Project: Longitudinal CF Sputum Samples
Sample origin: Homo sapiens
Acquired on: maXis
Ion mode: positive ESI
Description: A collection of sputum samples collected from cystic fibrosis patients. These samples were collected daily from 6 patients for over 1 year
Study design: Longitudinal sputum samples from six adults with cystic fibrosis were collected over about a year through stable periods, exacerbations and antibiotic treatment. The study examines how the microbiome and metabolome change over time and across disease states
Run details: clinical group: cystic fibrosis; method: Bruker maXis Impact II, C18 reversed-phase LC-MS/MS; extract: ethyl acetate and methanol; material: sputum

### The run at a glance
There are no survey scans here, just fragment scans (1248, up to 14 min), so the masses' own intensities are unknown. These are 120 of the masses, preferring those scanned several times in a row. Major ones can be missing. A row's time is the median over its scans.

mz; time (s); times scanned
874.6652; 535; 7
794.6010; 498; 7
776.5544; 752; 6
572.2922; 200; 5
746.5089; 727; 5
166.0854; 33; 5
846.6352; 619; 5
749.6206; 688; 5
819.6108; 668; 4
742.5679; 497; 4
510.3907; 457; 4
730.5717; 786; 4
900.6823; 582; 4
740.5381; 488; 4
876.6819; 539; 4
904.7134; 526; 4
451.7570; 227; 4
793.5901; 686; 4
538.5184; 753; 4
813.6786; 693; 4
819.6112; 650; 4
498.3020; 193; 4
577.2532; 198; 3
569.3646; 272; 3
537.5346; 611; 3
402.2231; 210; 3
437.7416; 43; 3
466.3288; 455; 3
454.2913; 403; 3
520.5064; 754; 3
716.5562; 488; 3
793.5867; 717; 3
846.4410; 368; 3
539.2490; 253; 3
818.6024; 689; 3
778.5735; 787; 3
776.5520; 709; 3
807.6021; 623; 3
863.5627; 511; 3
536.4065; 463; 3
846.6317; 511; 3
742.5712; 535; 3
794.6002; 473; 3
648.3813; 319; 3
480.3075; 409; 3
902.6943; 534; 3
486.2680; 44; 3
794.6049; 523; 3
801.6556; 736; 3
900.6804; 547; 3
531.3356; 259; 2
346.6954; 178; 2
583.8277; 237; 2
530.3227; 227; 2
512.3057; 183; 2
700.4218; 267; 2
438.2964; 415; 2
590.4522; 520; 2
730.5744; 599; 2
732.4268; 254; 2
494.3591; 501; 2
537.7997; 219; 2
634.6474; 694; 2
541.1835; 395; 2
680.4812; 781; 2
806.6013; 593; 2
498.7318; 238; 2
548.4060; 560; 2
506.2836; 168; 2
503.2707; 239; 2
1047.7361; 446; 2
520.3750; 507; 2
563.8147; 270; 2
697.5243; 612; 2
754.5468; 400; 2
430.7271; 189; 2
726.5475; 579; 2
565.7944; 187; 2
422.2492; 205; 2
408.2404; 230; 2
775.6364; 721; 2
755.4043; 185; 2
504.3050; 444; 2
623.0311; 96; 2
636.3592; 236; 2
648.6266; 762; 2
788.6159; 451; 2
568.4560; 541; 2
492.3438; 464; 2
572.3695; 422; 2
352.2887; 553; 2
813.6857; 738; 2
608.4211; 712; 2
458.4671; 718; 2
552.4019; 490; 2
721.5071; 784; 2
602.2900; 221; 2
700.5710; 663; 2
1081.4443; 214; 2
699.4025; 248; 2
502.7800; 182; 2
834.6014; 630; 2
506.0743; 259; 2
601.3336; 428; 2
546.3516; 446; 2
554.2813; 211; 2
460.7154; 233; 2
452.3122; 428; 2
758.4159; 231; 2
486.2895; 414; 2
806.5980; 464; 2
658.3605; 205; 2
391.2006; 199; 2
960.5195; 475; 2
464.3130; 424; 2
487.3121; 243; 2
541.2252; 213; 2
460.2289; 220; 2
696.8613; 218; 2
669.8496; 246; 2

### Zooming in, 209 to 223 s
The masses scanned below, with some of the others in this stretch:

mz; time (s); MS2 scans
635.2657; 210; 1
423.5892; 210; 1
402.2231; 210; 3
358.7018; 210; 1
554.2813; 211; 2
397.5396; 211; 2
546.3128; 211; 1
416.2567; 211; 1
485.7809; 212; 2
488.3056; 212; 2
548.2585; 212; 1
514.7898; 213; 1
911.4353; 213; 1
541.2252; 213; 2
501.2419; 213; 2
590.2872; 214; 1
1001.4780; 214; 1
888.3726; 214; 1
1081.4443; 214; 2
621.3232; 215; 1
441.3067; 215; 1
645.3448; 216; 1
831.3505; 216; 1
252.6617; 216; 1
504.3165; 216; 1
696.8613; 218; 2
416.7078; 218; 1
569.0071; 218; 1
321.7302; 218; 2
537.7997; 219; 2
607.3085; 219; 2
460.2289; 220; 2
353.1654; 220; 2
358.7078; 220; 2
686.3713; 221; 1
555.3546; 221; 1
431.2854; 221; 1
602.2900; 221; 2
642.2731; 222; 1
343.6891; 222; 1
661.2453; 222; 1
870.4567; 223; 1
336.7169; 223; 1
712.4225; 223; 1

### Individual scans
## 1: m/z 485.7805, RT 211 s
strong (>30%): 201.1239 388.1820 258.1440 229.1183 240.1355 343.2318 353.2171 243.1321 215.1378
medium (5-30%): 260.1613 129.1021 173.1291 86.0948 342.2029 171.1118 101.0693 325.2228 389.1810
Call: Fragments with one fitting formula: 129.1021 C6H13N2O+, 101.0693 C4H9N2O+, 86.0948 C5H12N+. Commonly read as 86.0948 (leucine or isoleucine immonium), though other structures fit.

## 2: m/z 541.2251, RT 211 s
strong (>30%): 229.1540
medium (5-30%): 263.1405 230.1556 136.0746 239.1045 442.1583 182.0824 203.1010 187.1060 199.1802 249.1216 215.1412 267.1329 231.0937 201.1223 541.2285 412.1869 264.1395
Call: Best ion formula, uncertain: C25H34N4NaO8+. Another ion of the same compound would help confirm this. (p = 0.55).
Peak formulas, by exact mass:
  541.2285 C25H34N4NaO8+ (precursor)
  412.1869 C22H26N3O5+
  215.1412 C15H19O+
  203.1010 C8H15N2O4+
  199.1802 C11H23N2O+
  187.1060 C8H15N2O3+
  182.0824 C12H10N2+•
  136.0746 C8H10NO+

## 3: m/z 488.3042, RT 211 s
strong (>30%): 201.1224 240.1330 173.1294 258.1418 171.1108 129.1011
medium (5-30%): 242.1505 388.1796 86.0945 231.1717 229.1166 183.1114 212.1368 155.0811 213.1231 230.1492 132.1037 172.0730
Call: Unknown.

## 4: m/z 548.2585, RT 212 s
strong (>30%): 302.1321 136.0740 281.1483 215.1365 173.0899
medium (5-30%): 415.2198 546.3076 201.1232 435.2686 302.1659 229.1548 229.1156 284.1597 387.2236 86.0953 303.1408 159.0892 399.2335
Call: Fragments with one fitting formula: 86.0953 C5H12N+.

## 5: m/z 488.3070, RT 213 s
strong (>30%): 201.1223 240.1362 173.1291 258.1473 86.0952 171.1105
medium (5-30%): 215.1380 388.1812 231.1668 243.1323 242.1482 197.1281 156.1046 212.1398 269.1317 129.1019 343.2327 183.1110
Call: Fragments with one fitting formula: 129.1019 C6H13N2O+, 86.0952 C5H12N+. Commonly read as 86.0952 (leucine or isoleucine immonium), though other structures fit.

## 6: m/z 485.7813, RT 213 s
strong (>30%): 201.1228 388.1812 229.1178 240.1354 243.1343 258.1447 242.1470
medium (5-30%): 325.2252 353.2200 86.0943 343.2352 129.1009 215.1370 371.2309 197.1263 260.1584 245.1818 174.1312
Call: No confident match or formula.

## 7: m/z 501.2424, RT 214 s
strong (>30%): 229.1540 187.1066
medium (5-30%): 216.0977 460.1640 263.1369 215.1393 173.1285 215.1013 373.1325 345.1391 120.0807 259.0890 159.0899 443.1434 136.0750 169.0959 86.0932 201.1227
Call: Fragments with one fitting formula: 120.0807 C8H10N+. Candidate ion formulas, none certain: C23H37N2O10+, score 0.09.

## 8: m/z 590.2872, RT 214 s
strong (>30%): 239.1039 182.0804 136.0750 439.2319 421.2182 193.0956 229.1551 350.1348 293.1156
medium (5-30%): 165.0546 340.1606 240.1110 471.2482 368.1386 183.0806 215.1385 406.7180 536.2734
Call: No confident match or formula.

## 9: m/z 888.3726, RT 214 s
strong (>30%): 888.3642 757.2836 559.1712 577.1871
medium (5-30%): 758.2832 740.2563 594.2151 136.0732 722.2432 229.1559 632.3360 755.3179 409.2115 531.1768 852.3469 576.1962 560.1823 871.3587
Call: Best ion formula, uncertain: C39H54N9O15+. This scan alone may not settle the call. (p = 0.71).
Peak formulas, by exact mass:
  888.3642 C39H54N9O15+ (precursor)
  871.3587 C39H53N9O14+•
  852.3469 C39H50N9O13+

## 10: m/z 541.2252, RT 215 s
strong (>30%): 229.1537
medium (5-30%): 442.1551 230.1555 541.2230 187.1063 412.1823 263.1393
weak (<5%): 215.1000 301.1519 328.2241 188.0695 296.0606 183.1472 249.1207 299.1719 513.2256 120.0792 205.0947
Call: Best ion formula, uncertain: C25H34N4NaO8+. Another ion of the same compound would help confirm this. (p = 0.61).
Peak formulas, by exact mass:
  541.2230 C25H34N4NaO8+ (precursor)
  412.1823 C20H27N3NaO5+
  187.1063 C8H15N2O3+

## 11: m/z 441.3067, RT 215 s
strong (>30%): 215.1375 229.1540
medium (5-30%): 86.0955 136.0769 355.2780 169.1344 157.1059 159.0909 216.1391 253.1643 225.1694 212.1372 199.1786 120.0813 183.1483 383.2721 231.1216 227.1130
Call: Ion C22H41N4O5+, likely [M+H]+ of C22H40N4O5; structure open. This scan alone may not settle the call. (p = 0.90).
Peak formulas, by exact mass:
  253.1643 C12H21N4O2+
  229.1540 C11H21N2O3+
  227.1130 C9H15N4O3+
  225.1694 C11H21N4O+
  215.1375 C10H19N2O3+
  212.1372 C10H18N3O2+
  199.1786 C11H23N2O+
  183.1483 C10H19N2O+
  159.0909 C10H11N2+
  86.0955 C5H12N+

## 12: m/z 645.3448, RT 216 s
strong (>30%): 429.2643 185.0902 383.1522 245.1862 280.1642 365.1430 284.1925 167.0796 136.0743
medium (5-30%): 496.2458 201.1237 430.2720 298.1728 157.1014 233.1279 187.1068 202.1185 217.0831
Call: Not annotated.

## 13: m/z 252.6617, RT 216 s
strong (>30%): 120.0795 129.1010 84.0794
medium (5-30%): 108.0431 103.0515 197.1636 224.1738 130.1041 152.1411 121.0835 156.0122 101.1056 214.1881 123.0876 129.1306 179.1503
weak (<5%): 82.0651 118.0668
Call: Unknown.

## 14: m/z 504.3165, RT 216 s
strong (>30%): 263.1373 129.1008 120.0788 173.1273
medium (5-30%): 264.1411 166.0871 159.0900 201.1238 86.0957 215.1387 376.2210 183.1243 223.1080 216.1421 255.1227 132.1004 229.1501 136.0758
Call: Fragments with one fitting formula: 136.0758 C8H10NO+, 86.0957 C5H12N+.

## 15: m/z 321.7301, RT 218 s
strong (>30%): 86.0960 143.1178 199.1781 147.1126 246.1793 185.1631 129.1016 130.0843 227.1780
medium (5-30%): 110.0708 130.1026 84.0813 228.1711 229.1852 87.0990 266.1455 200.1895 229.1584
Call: Fragments with one fitting formula: 86.0960 C5H12N+, 84.0813 C5H10N+. Commonly read as 86.0960 (leucine or isoleucine immonium), 84.0813 (lysine or pipecolate immonium), though other structures fit.

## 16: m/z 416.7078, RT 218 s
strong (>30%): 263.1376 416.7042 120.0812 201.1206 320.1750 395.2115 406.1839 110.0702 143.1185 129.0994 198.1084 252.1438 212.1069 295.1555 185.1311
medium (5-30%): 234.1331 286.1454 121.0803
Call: No confident match or formula.

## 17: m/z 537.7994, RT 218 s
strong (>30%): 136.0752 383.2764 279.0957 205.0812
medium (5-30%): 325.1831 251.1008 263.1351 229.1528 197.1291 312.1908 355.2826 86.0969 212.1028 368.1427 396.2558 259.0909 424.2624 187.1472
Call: Fragments with one fitting formula: 86.0969 C5H12N+. Commonly read as 86.0969 (leucine or isoleucine immonium), though other structures fit.

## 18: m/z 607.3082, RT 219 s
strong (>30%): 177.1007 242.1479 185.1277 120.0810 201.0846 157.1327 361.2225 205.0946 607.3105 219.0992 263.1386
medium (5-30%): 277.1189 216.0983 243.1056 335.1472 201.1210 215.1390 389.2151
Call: Ion C28H43N6O9+, likely [M+H]+ of C28H42N6O9; structure open. (p = 0.76).
Peak formulas, by exact mass:
  607.3105 C28H43N6O9+ (precursor)
  335.1472 C18H23O6+
  263.1386 C14H19N2O3+
  242.1479 C11H20N3O3+
  219.0992 C13H15O3+
  215.1390 C10H19N2O3+
  185.1277 C9H17N2O2+
  177.1007 C10H13N2O+
  157.1327 C8H17N2O+
  120.0810 C8H10N+
Possible structures for C28H42N6O9 [M+H]+ (probability):
  CC(C)CC(NC(=O)C(C)N)C(=O)NCC(=O)NC(Cc1ccccc1)C(=O)NC(CCC(=O)O)C(=O)NC(C)C(=O)O (in silico), p=0.11
  not listed, p=0.89

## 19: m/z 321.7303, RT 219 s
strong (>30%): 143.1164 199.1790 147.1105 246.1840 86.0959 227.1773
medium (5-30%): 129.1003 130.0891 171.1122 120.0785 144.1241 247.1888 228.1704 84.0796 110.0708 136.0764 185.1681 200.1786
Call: Fragments with one fitting formula: 86.0959 C5H12N+, 84.0796 C5H10N+. Commonly read as 86.0959 (leucine or isoleucine immonium), though other structures fit.

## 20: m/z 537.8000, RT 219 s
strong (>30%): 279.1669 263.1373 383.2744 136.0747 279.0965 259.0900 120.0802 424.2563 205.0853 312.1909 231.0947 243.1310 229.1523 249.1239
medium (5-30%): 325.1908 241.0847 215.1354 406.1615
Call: Fragments with one fitting formula: 120.0802 C8H10N+. Commonly read as 120.0802 (phenylalanine immonium), though other structures fit.

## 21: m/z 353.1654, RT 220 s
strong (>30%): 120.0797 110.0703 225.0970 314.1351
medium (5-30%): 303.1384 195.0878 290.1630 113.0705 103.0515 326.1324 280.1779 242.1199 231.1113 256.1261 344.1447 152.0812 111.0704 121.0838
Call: Fragments with one fitting formula: 120.0797 C8H10N+, 113.0705 C5H9N2O+. Commonly read as 120.0797 (phenylalanine immonium), though other structures fit.

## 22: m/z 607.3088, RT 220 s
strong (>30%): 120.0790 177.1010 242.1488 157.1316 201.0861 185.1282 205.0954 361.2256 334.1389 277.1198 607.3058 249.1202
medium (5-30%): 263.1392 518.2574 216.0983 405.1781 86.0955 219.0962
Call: Ion C28H43N6O9+, likely [M+H]+ of C28H42N6O9; structure open. (p = 0.79).
Peak formulas, by exact mass:
  607.3058 C28H43N6O9+ (precursor)
  518.2574 C25H36N5O7+
  405.1781 C21H27NO7+•
  361.2256 C24H29N2O+
  242.1488 C11H20N3O3+
  205.0954 C11H13N2O2+
  185.1282 C9H17N2O2+
  177.1010 C10H13N2O+
  157.1316 C8H17N2O+
  120.0790 C8H10N+
  86.0955 C5H12N+
Possible structures for C28H42N6O9 [M+H]+ (probability):
  CC(C)CC(NC(=O)C(C)N)C(=O)NCC(=O)NC(Cc1ccccc1)C(=O)NC(CCC(=O)O)C(=O)NC(C)C(=O)O (in silico), p=0.11
  not listed, p=0.89

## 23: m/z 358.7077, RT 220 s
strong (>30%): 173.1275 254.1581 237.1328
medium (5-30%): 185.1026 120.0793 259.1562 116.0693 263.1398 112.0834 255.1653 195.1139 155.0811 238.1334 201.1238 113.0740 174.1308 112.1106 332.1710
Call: Fragments with one fitting formula: 116.0693 C5H10NO2+, 112.1106 C7H14N+.

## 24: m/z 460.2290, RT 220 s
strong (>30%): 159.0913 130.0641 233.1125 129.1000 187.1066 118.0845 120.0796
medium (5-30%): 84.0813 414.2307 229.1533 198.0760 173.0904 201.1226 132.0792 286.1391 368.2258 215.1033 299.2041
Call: Fragments with one fitting formula: 130.0641 C9H8N+, 120.0796 C8H10N+, 118.0845 C5H12NO2+, 84.0813 C5H10N+. Commonly read as 130.0641 (indole methylene), 120.0796 (phenylalanine immonium), 84.0813 (lysine or pipecolate immonium), though other structures fit.

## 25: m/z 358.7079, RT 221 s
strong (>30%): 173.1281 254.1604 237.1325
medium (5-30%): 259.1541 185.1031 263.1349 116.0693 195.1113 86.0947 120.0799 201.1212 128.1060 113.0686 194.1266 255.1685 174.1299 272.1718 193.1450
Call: Fragments with one fitting formula: 120.0799 C8H10N+, 116.0693 C5H10NO2+, 86.0947 C5H12N+.

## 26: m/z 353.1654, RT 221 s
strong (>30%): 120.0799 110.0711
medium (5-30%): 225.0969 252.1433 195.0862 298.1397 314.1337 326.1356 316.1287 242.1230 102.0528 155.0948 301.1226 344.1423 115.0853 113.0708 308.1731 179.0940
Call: Fragments with one fitting formula: 120.0799 C8H10N+, 115.0853 C5H11N2O+, 113.0708 C5H9N2O+. Commonly read as 120.0799 (phenylalanine immonium), though other structures fit.

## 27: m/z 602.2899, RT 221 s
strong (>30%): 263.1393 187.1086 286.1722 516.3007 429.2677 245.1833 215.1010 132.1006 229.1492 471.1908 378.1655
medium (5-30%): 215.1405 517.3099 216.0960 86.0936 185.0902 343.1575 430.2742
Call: No annotation.

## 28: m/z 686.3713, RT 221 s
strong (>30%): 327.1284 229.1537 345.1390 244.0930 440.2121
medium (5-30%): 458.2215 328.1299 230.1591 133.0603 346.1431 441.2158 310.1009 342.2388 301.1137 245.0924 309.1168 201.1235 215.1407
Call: Ion C30H52N7O11+, likely [M+H]+ of C30H51N7O11; structure open. (p = 0.79).
Peak formulas, by exact mass:
  458.2215 C19H32N5O8+
  229.1537 C11H21N2O3+
  215.1407 C15H19O+
  201.1235 C9H17N2O3+
  133.0603 C4H9N2O3+

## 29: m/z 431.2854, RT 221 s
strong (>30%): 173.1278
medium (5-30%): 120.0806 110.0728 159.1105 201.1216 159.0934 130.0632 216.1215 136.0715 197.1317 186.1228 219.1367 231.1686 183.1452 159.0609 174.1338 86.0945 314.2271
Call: Best ion formula, uncertain: C20H39N4O6+. This spectrum alone may not be enough to confirm it. (p = 0.53).
Peak formulas, by exact mass:
  231.1686 C11H23N2O3+
  219.1367 C14H19O2+
  216.1215 C10H18NO4+
  201.1216 C9H17N2O3+
  197.1317 C15H17+
  186.1228 C8H16N3O2+
  173.1278 C8H17N2O2+
  136.0715 C3H10N3O3+
  130.0632 C9H8N+
  120.0806 C8H10N+

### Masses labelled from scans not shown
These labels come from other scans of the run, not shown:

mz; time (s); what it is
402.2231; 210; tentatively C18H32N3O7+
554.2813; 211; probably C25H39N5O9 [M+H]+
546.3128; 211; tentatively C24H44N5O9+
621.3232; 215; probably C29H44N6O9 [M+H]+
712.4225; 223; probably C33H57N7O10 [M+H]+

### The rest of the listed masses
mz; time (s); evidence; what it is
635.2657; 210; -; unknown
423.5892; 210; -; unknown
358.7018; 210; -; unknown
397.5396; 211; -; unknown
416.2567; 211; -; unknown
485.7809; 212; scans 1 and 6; unknown
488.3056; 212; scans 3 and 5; unknown
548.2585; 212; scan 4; unknown
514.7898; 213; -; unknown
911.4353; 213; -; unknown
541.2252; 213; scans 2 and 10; tentatively C25H34N4NaO8+
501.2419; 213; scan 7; unknown
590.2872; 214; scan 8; unknown
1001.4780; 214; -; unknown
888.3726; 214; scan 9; tentatively C39H54N9O15+
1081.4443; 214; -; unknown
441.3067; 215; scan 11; probably C22H40N4O5 [M+H]+
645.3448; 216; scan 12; unknown
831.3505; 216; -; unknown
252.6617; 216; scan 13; unknown
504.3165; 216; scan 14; unknown
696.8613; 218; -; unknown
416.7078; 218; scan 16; unknown
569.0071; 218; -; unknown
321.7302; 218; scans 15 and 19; unknown
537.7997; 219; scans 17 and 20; unknown
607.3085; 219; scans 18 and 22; probably C28H42N6O9 [M+H]+
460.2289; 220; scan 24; unknown
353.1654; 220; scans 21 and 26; unknown
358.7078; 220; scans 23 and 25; unknown
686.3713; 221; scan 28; probably C30H51N7O11 [M+H]+
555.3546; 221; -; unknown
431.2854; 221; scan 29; tentatively C20H39N4O6+
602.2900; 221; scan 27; unknown
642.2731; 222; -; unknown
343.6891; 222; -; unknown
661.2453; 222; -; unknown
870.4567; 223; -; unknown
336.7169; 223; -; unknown